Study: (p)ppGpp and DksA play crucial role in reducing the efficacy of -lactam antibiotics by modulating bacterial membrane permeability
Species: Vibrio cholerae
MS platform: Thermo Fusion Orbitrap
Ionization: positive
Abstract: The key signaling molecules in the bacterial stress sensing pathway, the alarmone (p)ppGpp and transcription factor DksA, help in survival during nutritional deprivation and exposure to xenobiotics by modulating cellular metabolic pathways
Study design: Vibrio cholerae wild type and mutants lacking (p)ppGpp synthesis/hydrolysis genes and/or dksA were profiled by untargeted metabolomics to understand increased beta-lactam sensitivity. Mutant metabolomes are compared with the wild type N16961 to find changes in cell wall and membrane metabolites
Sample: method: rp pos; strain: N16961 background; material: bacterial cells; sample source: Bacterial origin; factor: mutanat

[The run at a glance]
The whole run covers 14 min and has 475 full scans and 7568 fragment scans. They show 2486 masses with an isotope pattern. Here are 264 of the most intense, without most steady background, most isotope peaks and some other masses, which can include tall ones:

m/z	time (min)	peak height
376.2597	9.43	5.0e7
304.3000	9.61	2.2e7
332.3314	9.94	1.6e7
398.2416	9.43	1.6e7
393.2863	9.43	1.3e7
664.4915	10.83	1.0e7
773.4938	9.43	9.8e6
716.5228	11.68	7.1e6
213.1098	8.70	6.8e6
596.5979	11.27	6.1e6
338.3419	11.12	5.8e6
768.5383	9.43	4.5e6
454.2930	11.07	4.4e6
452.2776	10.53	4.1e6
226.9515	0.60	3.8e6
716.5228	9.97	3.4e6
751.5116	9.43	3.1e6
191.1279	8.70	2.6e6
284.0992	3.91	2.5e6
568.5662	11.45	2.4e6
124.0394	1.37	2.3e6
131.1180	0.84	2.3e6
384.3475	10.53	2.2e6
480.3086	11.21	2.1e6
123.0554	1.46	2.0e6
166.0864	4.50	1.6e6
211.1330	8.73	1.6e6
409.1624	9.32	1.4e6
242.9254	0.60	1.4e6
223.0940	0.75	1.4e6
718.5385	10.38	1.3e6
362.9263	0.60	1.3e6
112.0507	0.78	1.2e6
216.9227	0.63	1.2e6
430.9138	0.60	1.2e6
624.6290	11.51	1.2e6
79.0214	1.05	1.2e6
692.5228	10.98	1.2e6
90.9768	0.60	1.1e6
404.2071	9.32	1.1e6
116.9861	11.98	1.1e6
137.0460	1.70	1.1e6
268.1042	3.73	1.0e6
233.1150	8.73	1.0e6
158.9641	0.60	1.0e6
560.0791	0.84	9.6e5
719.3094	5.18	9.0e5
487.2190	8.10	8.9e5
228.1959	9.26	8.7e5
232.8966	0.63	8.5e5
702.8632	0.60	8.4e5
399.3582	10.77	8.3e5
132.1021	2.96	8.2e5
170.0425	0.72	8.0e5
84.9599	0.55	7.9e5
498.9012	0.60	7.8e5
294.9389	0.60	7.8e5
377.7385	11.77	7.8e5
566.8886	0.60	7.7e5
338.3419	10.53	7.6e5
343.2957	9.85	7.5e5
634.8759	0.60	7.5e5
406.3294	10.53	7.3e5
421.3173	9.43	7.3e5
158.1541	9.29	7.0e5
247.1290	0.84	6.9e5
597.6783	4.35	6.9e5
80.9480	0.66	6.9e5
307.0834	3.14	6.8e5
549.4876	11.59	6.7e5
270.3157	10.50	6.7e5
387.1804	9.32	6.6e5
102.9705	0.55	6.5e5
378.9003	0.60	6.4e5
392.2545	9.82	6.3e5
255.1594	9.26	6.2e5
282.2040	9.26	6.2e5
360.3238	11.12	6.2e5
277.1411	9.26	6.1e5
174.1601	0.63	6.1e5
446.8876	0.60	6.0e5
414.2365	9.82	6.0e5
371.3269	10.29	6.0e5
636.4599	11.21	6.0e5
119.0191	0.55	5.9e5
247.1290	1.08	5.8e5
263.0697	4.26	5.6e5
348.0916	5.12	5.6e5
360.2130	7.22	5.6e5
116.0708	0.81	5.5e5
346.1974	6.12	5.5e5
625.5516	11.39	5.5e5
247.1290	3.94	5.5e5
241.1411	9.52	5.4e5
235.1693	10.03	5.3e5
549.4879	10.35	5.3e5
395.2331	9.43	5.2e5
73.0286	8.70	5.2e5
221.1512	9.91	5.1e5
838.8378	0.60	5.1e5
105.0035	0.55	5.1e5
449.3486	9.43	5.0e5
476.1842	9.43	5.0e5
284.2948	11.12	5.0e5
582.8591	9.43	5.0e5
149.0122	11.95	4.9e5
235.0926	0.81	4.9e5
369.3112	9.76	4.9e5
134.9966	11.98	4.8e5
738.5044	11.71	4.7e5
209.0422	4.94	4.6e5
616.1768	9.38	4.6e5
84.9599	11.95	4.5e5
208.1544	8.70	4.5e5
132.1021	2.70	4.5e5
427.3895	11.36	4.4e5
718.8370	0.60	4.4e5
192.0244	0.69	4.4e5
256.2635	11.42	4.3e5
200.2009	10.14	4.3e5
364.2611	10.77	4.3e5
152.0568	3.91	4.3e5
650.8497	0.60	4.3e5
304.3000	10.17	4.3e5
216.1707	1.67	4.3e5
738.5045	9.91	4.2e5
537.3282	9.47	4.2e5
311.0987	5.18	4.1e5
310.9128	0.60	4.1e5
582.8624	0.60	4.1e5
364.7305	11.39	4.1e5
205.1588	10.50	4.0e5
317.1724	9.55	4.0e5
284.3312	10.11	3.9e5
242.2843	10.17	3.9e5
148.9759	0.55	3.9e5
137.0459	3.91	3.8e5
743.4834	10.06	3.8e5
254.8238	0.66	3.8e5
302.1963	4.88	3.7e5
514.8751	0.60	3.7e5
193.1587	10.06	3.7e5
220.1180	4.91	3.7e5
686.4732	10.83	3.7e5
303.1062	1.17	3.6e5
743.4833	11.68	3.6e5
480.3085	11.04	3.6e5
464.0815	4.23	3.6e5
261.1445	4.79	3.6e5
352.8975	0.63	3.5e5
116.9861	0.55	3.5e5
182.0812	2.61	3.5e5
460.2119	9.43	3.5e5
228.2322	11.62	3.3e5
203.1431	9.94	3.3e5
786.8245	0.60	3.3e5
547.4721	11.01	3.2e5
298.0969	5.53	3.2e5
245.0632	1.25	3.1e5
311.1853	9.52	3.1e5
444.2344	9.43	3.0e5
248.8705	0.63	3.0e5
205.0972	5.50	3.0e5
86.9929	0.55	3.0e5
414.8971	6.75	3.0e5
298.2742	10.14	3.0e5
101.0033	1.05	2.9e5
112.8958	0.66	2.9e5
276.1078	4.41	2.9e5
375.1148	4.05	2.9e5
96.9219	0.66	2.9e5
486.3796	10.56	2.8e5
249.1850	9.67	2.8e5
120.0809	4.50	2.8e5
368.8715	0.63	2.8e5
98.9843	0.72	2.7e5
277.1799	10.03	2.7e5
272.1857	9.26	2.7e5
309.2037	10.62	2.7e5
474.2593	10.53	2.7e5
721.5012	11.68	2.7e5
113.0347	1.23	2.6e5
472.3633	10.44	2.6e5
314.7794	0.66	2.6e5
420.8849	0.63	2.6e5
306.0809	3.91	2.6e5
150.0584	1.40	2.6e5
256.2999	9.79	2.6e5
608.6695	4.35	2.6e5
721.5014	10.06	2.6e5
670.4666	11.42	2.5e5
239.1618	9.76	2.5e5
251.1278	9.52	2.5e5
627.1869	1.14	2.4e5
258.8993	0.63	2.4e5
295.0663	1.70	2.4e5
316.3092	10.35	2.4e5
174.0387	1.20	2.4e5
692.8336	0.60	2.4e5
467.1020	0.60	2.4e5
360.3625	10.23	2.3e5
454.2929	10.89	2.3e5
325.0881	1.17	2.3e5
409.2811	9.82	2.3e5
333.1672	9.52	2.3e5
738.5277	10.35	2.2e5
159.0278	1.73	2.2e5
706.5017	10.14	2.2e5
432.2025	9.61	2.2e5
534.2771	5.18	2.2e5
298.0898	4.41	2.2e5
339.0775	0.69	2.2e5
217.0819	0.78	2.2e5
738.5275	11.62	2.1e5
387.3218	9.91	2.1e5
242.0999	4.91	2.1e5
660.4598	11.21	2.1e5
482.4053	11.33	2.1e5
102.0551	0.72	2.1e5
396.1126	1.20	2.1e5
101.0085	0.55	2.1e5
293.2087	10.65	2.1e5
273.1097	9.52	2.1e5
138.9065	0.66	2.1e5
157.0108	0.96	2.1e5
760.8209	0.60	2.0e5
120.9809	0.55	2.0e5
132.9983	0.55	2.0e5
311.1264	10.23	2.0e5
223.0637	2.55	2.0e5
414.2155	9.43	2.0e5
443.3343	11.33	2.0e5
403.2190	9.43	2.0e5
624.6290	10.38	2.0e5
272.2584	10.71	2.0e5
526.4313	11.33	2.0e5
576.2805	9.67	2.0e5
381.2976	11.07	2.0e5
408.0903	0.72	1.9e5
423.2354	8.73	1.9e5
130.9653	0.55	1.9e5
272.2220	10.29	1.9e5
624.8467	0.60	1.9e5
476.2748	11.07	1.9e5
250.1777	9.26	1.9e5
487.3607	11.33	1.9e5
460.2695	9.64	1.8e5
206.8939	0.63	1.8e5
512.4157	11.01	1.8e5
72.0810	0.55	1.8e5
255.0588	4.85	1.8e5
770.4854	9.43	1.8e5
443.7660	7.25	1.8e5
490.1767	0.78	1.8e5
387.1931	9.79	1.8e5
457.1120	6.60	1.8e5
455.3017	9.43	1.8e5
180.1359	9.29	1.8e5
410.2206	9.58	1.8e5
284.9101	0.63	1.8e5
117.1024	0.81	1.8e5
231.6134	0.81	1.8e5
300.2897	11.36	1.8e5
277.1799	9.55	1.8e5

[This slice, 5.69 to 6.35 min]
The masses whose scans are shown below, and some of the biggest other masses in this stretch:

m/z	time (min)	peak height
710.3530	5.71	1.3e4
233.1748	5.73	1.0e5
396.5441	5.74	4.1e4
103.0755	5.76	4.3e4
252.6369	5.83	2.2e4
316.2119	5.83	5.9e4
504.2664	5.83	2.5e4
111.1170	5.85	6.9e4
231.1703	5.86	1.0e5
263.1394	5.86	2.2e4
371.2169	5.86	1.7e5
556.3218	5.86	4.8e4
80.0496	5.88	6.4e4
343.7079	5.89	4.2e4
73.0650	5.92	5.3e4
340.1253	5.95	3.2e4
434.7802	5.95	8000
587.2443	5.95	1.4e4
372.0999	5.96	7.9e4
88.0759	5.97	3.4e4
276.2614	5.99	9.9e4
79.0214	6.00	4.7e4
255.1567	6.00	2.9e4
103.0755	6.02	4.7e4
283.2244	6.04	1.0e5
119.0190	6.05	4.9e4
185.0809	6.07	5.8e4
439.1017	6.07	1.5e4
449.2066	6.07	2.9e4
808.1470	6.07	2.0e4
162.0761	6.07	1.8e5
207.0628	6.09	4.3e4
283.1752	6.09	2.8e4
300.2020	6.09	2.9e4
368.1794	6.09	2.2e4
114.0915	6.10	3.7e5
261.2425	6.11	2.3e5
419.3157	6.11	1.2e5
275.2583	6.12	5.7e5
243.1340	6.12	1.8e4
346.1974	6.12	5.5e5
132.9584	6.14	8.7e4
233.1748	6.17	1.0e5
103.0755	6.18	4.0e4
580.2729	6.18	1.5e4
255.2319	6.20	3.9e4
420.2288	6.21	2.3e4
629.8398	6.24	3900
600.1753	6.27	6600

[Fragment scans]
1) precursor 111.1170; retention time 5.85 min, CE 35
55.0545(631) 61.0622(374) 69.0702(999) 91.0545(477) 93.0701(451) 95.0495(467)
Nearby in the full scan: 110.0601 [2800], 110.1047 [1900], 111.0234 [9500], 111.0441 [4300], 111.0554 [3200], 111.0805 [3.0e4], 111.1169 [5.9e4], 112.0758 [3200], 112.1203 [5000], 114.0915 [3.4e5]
The ion is C8H15+.

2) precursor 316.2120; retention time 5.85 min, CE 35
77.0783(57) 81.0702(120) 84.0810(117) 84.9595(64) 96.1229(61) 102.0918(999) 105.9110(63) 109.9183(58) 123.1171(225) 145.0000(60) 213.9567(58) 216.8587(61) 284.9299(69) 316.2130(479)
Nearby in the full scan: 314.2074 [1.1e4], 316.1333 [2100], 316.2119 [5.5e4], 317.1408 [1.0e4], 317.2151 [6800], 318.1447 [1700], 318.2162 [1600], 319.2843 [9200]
Likely formula C16H29NO5 ([M+H]+, ion C16H30NO5+). This scan alone may not settle the call. Confidence 0.85.
Peaks: 316.2130 precursor; 123.1171 C9H15+; 102.0918 C5H12NO+; 84.0810 C5H10N+; 81.0702 C6H9+
Candidates for C16H29NO5 [M+H]+, with the chance of each: COC(=O)CCC(=O)OCCN1C(C)(C)CC(O)CC1(C)C (9%); CC1(C)CC(OC(=O)CCCC(=O)O)CC(C)(C)N1CCO (in silico) (3%); something else (88%)

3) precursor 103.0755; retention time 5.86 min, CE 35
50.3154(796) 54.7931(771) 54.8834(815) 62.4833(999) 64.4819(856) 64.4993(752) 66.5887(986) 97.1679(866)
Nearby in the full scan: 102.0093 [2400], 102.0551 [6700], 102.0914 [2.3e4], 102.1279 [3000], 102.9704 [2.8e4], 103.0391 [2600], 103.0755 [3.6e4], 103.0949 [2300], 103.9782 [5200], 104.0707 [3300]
Tentative composition C5H11O2+. This scan alone may not settle the call. Much of the strong signal is not assigned to this ion. The spectrum may be mixed.

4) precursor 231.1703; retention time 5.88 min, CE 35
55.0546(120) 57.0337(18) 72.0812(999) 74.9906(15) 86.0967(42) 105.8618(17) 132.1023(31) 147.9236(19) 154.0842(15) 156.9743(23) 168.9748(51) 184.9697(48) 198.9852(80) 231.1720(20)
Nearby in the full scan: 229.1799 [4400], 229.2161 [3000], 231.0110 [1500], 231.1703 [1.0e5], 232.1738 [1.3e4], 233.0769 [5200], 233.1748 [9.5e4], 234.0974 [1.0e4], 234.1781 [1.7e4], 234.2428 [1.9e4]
Tentative composition C11H23N2O3+. This scan alone may not settle the call. Confidence 0.71.
Peaks: 231.1720 precursor; 86.0967 C5H12N+; 72.0812 C4H10N+; 55.0546 C4H7+
Candidates for C11H22N2O3 [M+H]+, with the chance of each: ValylIsoleucine, CCC(C)C(NC(=O)C(N)C(C)C)C(=O)O (9%); Valylleucine, CC(C)CC(NC(=O)C(N)C(C)C)C(=O)O (3%); something else (88%)

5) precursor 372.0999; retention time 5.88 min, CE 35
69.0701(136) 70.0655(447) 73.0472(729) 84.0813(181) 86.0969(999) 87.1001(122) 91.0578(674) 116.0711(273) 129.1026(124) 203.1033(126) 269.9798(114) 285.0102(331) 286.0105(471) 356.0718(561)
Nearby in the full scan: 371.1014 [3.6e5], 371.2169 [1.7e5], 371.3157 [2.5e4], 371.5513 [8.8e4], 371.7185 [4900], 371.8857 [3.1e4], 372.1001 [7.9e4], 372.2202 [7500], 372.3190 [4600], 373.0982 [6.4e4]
By mass alone: 129.1026 C6H13N2O+, 116.0711 C5H10NO2+, 86.0969 C5H12N+, 84.0813 C5H10N+, 70.0655 C4H8N+, 69.0701 C5H9+. The spectrum may be mixed.

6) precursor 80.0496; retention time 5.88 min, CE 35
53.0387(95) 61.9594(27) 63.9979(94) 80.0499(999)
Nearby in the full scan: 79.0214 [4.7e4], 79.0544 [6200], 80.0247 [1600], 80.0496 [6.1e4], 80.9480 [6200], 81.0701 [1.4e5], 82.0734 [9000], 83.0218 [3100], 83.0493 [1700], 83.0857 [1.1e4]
The ion is C5H6N+.

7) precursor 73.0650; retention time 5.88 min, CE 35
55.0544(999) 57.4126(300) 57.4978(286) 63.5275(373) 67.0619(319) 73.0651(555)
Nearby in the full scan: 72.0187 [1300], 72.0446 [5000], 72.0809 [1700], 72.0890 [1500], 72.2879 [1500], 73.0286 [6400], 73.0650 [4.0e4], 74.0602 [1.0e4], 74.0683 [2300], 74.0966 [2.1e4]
Tentative composition C4H9O+.

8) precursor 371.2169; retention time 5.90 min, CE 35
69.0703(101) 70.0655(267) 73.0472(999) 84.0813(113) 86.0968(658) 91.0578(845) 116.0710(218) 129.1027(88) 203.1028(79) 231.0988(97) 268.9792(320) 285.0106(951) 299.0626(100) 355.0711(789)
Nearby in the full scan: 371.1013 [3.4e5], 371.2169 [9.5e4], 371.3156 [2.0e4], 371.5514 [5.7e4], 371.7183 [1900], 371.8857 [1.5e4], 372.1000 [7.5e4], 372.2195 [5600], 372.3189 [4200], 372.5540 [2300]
Reads as multiply charged ion. Another ion of the same compound would help confirm this. Confidence 0.90. The spectrum may be mixed.

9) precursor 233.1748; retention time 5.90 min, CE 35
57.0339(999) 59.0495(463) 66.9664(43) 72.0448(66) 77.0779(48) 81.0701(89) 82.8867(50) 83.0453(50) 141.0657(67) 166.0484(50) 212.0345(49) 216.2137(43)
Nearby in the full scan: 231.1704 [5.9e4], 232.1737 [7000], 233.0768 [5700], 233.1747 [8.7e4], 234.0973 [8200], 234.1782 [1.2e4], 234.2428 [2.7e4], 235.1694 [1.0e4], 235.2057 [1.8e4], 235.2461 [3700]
Tentative composition C12H25O4+. This scan alone may not settle the call. Confidence 0.90.
Peaks: 81.0701 C6H9+; 59.0495 C3H7O+; 57.0339 C3H5O+

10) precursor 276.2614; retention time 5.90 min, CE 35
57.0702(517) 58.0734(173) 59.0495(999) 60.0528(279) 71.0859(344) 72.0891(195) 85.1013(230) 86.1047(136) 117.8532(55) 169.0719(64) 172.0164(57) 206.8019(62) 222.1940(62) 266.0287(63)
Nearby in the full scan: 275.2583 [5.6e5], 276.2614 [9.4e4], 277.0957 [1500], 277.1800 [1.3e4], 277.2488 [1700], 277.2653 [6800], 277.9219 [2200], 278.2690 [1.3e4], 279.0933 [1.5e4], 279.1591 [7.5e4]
Likely formula C16H34O3 ([M+H]+, ion C16H35O3+). The selected precursor is its M+1 isotope peak. Confidence 0.92.

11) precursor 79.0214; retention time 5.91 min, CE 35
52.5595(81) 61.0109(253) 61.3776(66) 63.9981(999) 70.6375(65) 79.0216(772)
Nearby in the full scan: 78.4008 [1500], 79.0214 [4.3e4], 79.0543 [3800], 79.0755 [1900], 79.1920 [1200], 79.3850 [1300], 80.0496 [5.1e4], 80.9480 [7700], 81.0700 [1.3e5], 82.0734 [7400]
Best structure, with high confidence: Dimethyl sulfoxide, C[S+](C)[O-] (C2H6OS, [M+H]+). Confidence 0.90.
Peaks: 79.0216 precursor; 61.0109 C2H5S+ (H2O lost)
Candidates for C2H6OS [M+H]+, with the chance of each: Dimethyl sulfoxide, C[S+](C)[O-] (90%); something else (10%)

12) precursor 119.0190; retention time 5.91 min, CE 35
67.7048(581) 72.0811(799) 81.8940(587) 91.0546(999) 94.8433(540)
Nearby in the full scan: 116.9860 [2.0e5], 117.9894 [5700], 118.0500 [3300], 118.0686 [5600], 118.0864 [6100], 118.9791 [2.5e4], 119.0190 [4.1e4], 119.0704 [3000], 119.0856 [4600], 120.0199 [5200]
Reads as magnesium adduct ion (MgC2H7O4+). This scan alone may not settle the call. Confidence 0.72.

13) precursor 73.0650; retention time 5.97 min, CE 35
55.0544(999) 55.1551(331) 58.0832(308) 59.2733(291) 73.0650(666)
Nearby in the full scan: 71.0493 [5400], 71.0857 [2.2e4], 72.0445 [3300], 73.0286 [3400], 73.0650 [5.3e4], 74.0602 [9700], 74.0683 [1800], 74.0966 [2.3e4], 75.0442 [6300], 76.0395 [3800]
The ion is C4H9O+. Confidence 1.00.
Peaks: 73.0650 precursor; 55.0544 C4H7+ (H2O lost)
Candidates for C4H8O [M+H]+, with the chance of each: 2-methylpropanal, CC(C)C=O (14%); Butanone, CCC(C)=O (7%); Butanal, CCCC=O (4%); something else (75%)

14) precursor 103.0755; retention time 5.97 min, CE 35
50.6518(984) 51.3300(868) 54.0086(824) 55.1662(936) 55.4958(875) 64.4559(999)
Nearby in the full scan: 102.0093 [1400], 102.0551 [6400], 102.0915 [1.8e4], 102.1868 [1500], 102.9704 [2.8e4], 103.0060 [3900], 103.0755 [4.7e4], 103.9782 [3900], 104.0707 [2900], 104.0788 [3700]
Tentative composition C5H11O2+. This scan alone may not settle the call. Much of the strong signal is not assigned to this ion.

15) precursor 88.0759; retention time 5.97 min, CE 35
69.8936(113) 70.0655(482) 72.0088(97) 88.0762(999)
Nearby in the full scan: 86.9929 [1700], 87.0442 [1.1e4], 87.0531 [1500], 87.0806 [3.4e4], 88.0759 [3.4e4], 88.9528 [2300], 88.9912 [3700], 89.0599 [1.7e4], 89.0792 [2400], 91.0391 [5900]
Likely formula C4H9NO ([M+H]+, ion C4H10NO+). Confidence 0.77.
Peaks: 88.0762 precursor; 70.0655 C4H8N+ (H2O lost)
Candidates for C4H9NO [M+H]+, with the chance of each: 2-(1-Aziridinyl)ethanol, OCCN1CC1 (33%); 3-aminobut-3-en-2-ol, C=C(N)C(C)O (6%); (1-methylaziridin-2-yl)methanol, CN1CC1CO (5%); something else (56%)

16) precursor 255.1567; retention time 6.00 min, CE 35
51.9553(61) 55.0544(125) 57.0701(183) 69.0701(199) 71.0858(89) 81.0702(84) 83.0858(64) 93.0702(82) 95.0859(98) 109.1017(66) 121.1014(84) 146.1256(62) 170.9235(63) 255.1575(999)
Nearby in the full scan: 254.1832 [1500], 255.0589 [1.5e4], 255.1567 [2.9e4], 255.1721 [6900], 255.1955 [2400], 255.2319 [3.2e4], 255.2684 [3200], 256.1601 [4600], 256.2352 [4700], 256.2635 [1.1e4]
The ion is C12H24NaO4+. Another ion of the same compound would help confirm this. Confidence 0.96.
Peaks: 255.1575 precursor; 121.1014 C9H13+; 109.1017 C8H13+; 95.0859 C7H11+; 93.0702 C7H9+; 83.0858 C6H11+; 81.0702 C6H9+; 71.0858 C5H11+; 69.0701 C5H9+; 57.0701 C4H9+; 55.0544 C4H7+

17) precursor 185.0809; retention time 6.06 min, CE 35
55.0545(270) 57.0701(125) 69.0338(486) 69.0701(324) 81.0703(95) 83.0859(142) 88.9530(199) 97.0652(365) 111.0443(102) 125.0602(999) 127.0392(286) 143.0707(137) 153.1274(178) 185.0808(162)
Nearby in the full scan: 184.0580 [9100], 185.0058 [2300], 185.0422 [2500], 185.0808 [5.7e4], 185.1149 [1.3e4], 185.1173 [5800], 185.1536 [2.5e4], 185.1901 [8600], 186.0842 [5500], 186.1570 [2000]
The ion is C9H13O4+. Confidence 1.00.
Peaks: 185.0808 precursor; 143.0707 C7H11O3+ (C2H2O lost); 127.0392 C6H7O3+ (C3H6O lost); 125.0602 C7H9O2+ (C2H4O2 lost); 111.0443 C6H7O2+ (C3H6O2 lost); 97.0652 C6H9O+ (C3H4O3 lost); 83.0859 C6H11+; 81.0703 C6H9+; 69.0701 C5H9+; 69.0338 C4H5O+; 57.0701 C4H9+; 55.0545 C4H7+

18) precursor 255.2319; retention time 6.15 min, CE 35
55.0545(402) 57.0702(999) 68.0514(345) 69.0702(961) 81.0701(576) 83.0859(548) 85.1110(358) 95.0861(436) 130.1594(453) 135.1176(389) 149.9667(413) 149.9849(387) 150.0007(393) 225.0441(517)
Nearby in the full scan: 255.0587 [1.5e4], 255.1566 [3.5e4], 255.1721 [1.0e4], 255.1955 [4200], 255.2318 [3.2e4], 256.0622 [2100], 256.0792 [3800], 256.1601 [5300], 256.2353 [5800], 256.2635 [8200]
The ion is C16H31O2+. Confidence 0.99.
Peaks: 135.1176 C10H15+; 95.0861 C7H11+; 83.0859 C6H11+; 81.0701 C6H9+; 69.0702 C5H9+; 57.0702 C4H9+; 55.0545 C4H7+

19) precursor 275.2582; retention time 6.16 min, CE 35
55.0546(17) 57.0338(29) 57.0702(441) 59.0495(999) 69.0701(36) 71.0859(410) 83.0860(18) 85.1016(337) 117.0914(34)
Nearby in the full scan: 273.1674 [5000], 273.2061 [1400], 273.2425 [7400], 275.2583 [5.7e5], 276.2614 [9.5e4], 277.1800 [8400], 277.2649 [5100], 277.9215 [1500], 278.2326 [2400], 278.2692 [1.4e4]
Likely formula C16H34O3 ([M+H]+, ion C16H35O3+). Confidence 0.99.
Peaks: 85.1016 C6H13+; 71.0859 C5H11+; 59.0495 C3H7O+; 57.0702 C4H9+
Candidates for C16H34O3 [M+H]+, with the chance of each: 1-(1-decoxypropan-2-yloxy)propan-2-ol, CCCCCCCCCCOCC(C)OCC(C)O (11%); CC(C)CCCC(C)CCOCC(C)OCC(C)O (in silico) (8%); something else (81%)

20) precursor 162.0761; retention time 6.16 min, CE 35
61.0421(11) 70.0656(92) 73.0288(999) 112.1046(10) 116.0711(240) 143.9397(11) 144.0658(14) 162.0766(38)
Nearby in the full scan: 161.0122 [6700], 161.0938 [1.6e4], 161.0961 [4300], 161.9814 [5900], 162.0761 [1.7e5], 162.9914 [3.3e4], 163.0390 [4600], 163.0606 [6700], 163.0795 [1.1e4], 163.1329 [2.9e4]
The ion is C6H12NO4+. Confidence 0.99.
Peaks: 162.0766 precursor; 116.0711 C5H10NO2+ (CH2O2 lost); 73.0288 C3H5O2+ (C3H7NO2 lost); 70.0656 C4H8N+ (C2H4O4 lost)

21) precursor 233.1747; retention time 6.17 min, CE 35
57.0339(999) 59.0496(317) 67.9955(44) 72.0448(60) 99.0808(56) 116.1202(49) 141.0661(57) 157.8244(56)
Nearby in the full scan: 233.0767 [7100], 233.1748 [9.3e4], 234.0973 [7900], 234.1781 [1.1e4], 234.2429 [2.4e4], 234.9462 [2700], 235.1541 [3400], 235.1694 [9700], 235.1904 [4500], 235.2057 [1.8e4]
The ion is C12H25O4+. Confidence 0.98.
Peaks: 99.0808 C6H11O+; 59.0496 C3H7O+; 57.0339 C3H5O+
Candidates, with the chance of each: C=CCOCC(C)OCC(C)OCC(C)O as [M+H]+ (5%); Tetrapropylene glycol, CC(O)COC(C)COC(C)COC(C)CO as [M+H-H2O]+ (5%); something else (90%)

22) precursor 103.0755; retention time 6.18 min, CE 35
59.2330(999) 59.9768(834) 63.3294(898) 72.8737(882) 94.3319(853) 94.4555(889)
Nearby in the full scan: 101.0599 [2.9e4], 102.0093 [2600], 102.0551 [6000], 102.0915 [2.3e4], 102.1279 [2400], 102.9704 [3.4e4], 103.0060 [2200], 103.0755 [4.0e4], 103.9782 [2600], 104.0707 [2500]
Tentative composition C5H11O2+. This scan alone may not settle the call. Much of the strong signal is not assigned to this ion.

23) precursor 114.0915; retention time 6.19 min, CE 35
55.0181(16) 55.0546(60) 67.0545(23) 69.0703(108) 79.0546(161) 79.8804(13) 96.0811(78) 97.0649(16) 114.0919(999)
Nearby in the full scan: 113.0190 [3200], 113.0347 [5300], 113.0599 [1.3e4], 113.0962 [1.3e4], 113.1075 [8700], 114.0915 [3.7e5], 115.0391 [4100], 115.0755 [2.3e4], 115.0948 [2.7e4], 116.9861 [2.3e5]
The ion is C6H12NO+. Confidence 1.00.
Peaks: 114.0919 precursor; 97.0649 C6H9O+ (NH3 lost); 96.0811 C6H10N+ (H2O lost); 79.0546 C6H7+ (H2O + NH3 lost); 69.0703 C5H9+ (CH3NO lost); 67.0545 C5H7+ (CH5NO lost); 55.0546 C4H7+ (C2H5NO lost); 55.0181 C3H3O+ (C3H9N lost)

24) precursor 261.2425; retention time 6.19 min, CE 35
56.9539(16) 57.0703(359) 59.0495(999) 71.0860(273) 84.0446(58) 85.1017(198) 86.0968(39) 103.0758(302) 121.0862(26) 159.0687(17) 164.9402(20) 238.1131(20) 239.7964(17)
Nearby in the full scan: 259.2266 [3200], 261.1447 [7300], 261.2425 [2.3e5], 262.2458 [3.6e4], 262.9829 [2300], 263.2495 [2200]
Likely formula C15H32O3 ([M+H]+, ion C15H33O3+). Confidence 0.96.
Peaks: 103.0758 C5H11O2+; 85.1017 C6H13+; 71.0860 C5H11+; 59.0495 C3H7O+; 57.0703 C4H9+
Candidates for C15H32O3 [M+H]+, with the chance of each: 1-[2-(2-methoxyethoxy)ethoxy]decane, CCCCCCCCCCOCCOCCOC (45%); something else (55%)

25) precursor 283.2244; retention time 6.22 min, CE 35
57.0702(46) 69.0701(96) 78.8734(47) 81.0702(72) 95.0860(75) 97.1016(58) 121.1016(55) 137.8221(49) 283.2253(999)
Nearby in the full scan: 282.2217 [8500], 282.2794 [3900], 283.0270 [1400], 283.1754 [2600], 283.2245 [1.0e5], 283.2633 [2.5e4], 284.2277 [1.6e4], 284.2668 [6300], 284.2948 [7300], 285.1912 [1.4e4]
Likely formula C15H32O3 ([M+Na]+, ion C15H32NaO3+). Another ion of the same compound would help confirm this. Confidence 0.90.
Peaks: 283.2253 precursor; 121.1016 C9H13+; 97.1016 C7H13+; 95.0860 C7H11+; 81.0702 C6H9+; 69.0701 C5H9+; 57.0702 C4H9+

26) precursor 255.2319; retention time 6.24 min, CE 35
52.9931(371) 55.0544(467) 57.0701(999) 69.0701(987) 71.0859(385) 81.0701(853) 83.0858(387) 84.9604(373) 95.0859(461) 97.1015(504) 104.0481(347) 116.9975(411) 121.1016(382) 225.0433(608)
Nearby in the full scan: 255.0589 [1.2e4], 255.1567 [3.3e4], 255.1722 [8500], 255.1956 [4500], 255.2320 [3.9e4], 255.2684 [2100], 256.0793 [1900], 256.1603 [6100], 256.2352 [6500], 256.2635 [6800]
Likely formula C16H30O2 ([M+H]+, ion C16H31O2+). Confidence 0.80. The spectrum may be mixed.
Peaks: 121.1016 C9H13+; 97.1015 C7H13+; 95.0859 C7H11+; 83.0858 C6H11+; 81.0701 C6H9+; 71.0859 C5H11+; 69.0701 C5H9+; 57.0701 C4H9+; 55.0544 C4H7+

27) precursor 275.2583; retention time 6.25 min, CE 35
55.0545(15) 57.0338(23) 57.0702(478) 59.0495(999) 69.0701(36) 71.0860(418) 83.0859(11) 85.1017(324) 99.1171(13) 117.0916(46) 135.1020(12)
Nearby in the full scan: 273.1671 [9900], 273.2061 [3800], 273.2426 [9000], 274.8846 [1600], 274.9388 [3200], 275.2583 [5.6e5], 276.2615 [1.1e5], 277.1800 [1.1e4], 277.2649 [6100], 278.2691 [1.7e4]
Likely formula C16H34O3 ([M+H]+, ion C16H35O3+). Confidence 0.99.
Peaks: 117.0916 C6H13O2+; 85.1017 C6H13+; 71.0860 C5H11+; 59.0495 C3H7O+; 57.0702 C4H9+
Candidates for C16H34O3 [M+H]+, with the chance of each: 1-(1-decoxypropan-2-yloxy)propan-2-ol, CCCCCCCCCCOCC(C)OCC(C)O (11%); CC(C)CCCC(C)CCOCC(C)OCC(C)O (in silico) (8%); something else (81%)

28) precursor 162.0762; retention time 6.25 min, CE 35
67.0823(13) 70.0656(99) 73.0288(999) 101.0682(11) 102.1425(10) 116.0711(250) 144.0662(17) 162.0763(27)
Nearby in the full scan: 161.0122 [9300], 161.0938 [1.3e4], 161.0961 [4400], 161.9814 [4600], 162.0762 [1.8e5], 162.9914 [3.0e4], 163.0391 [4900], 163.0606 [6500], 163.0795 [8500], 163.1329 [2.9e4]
The ion is C6H12NO4+. Confidence 0.99.
Peaks: 162.0763 precursor; 116.0711 C5H10NO2+ (CH2O2 lost); 73.0288 C3H5O2+ (C3H7NO2 lost); 70.0656 C4H8N+ (C2H4O4 lost)

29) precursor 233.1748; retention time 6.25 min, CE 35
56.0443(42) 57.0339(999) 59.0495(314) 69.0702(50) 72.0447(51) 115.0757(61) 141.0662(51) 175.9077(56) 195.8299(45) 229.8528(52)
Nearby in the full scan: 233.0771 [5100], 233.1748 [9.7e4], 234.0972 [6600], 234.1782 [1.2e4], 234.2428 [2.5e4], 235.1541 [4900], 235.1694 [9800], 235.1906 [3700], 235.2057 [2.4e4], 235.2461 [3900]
The ion is C12H25O4+. Confidence 0.98.
Peaks: 115.0757 C6H11O2+; 69.0702 C5H9+; 59.0495 C3H7O+; 57.0339 C3H5O+
Candidates, with the chance of each: C=CCOCC(C)OCC(C)OCC(C)O as [M+H]+ (5%); Tetrapropylene glycol, CC(O)COC(C)COC(C)COC(C)CO as [M+H-H2O]+ (5%); something else (90%)

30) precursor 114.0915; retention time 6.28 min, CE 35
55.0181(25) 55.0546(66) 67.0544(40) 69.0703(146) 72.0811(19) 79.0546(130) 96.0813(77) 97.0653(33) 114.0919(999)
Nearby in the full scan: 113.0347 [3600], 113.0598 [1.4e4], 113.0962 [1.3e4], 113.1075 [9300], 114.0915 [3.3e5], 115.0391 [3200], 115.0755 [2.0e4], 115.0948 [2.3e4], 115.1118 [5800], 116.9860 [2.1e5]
The ion is C6H12NO+. Confidence 1.00.
Peaks: 114.0919 precursor; 97.0653 C6H9O+ (NH3 lost); 96.0813 C6H10N+ (H2O lost); 79.0546 C6H7+ (H2O + NH3 lost); 72.0811 C4H10N+ (C2H2O lost); 69.0703 C5H9+ (CH3NO lost); 67.0544 C5H7+ (CH5NO lost); 55.0546 C4H7+ (C2H5NO lost); 55.0181 C3H3O+ (C3H9N lost)

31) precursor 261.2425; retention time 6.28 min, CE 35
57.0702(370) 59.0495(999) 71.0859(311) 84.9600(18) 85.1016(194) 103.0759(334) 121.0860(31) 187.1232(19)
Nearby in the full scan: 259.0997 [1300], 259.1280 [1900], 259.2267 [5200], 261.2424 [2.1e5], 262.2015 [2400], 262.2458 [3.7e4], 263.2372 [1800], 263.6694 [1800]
Likely formula C15H32O3 ([M+H]+, ion C15H33O3+). Confidence 0.97.
Peaks: 103.0759 C5H11O2+; 85.1016 C6H13+; 71.0859 C5H11+; 59.0495 C3H7O+; 57.0702 C4H9+
Candidates for C15H32O3 [M+H]+, with the chance of each: 1-[2-(2-methoxyethoxy)ethoxy]decane, CCCCCCCCCCOCCOCCOC (45%); something else (55%)

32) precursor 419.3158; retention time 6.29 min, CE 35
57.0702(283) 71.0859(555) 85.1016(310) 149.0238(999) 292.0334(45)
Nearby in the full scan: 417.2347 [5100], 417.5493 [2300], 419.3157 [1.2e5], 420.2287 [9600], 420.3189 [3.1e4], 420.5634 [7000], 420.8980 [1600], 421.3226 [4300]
Best formula C26H42O4 as [M+H]+; not identified further.
Peaks: 149.0238 C8H5O3+; 85.1016 C6H13+; 71.0859 C5H11+; 57.0702 C4H9+

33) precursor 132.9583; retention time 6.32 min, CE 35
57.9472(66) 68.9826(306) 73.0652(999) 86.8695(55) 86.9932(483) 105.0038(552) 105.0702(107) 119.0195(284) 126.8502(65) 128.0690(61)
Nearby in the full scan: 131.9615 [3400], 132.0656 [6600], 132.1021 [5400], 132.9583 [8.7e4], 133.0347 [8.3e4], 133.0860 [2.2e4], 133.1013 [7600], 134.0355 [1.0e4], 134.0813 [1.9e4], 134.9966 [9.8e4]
No annotation. The spectrum may be mixed.

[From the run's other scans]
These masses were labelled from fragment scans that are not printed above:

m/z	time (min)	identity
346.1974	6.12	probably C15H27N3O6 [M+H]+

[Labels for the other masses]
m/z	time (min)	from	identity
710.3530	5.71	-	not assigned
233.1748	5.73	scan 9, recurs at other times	tentatively C12H25O4+ (perhaps background, or a peak's tail)
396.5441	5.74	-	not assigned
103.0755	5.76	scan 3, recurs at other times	tentatively C5H11O2+ (the spectrum may be mixed) (perhaps background, or a peak's tail)
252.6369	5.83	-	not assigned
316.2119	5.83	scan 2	probably C16H29NO5 [M+H]+
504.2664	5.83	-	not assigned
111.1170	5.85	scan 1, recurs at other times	probably C8H15+ (perhaps background, or a peak's tail)
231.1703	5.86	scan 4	tentatively C11H23N2O3+
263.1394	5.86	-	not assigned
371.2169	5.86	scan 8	probably a multiply charged ion
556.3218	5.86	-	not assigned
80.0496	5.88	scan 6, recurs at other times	probably C5H6N+ (perhaps background, or a peak's tail)
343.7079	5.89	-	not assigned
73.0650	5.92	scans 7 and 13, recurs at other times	tentatively C4H9O+ (perhaps background, or a peak's tail)
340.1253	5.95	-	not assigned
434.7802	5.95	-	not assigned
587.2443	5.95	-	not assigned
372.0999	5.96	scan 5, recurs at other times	not assigned (perhaps background, or a peak's tail)
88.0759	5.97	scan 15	probably C4H9NO [M+H]+
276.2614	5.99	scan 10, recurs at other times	perhaps an isotope peak of C16H35O3+ (perhaps background, or a peak's tail)
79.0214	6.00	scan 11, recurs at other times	Dimethyl sulfoxide, C2H6OS [M+H]+, usually a lab contaminant (perhaps background, or a peak's tail)
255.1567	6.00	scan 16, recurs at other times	probably C12H24NaO4+ (perhaps background, or a peak's tail)
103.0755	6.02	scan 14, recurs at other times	tentatively C5H11O2+ (the spectrum may be mixed) (perhaps background, or a peak's tail)
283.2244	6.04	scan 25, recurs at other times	probably C15H32O3 [M+Na]+ (perhaps background, or a peak's tail)
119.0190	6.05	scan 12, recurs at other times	probably a magnesium adduct ion (perhaps background, or a peak's tail)
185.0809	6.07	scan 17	C9H13O4+
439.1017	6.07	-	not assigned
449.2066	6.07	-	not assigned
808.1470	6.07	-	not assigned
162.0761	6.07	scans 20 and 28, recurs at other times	C6H12NO4+ (perhaps background, or a peak's tail)
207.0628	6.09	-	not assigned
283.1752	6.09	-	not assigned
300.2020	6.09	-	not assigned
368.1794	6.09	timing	probably [M+Na]+ of the molecule that gives 346.1974 (C15H27N3O6)
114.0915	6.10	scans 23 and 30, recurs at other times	C6H12NO+ (perhaps background, or a peak's tail)
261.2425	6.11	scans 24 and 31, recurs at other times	probably C15H32O3 [M+H]+ (perhaps background, or a peak's tail)
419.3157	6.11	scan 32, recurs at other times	probably C26H42O4 [M+H]+ (perhaps background, or a peak's tail)
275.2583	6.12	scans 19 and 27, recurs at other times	probably C16H34O3 [M+H]+ (perhaps background, or a peak's tail)
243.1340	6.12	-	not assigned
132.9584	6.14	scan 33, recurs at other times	not assigned (perhaps background, or a peak's tail)
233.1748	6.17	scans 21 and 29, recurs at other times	C12H25O4+ (perhaps background, or a peak's tail)
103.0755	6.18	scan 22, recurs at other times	tentatively C5H11O2+ (the spectrum may be mixed) (perhaps background, or a peak's tail)
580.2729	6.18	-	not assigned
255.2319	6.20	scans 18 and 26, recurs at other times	probably C16H30O2 [M+H]+ (the spectrum may be mixed) (perhaps background, or a peak's tail)
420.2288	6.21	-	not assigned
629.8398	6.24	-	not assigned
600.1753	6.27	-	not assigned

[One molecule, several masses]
- At 6.12 min, 2 masses probably come from one molecule, C15H27N3O6: 346.1974 [M+H]+ and 368.1794 [M+Na]+.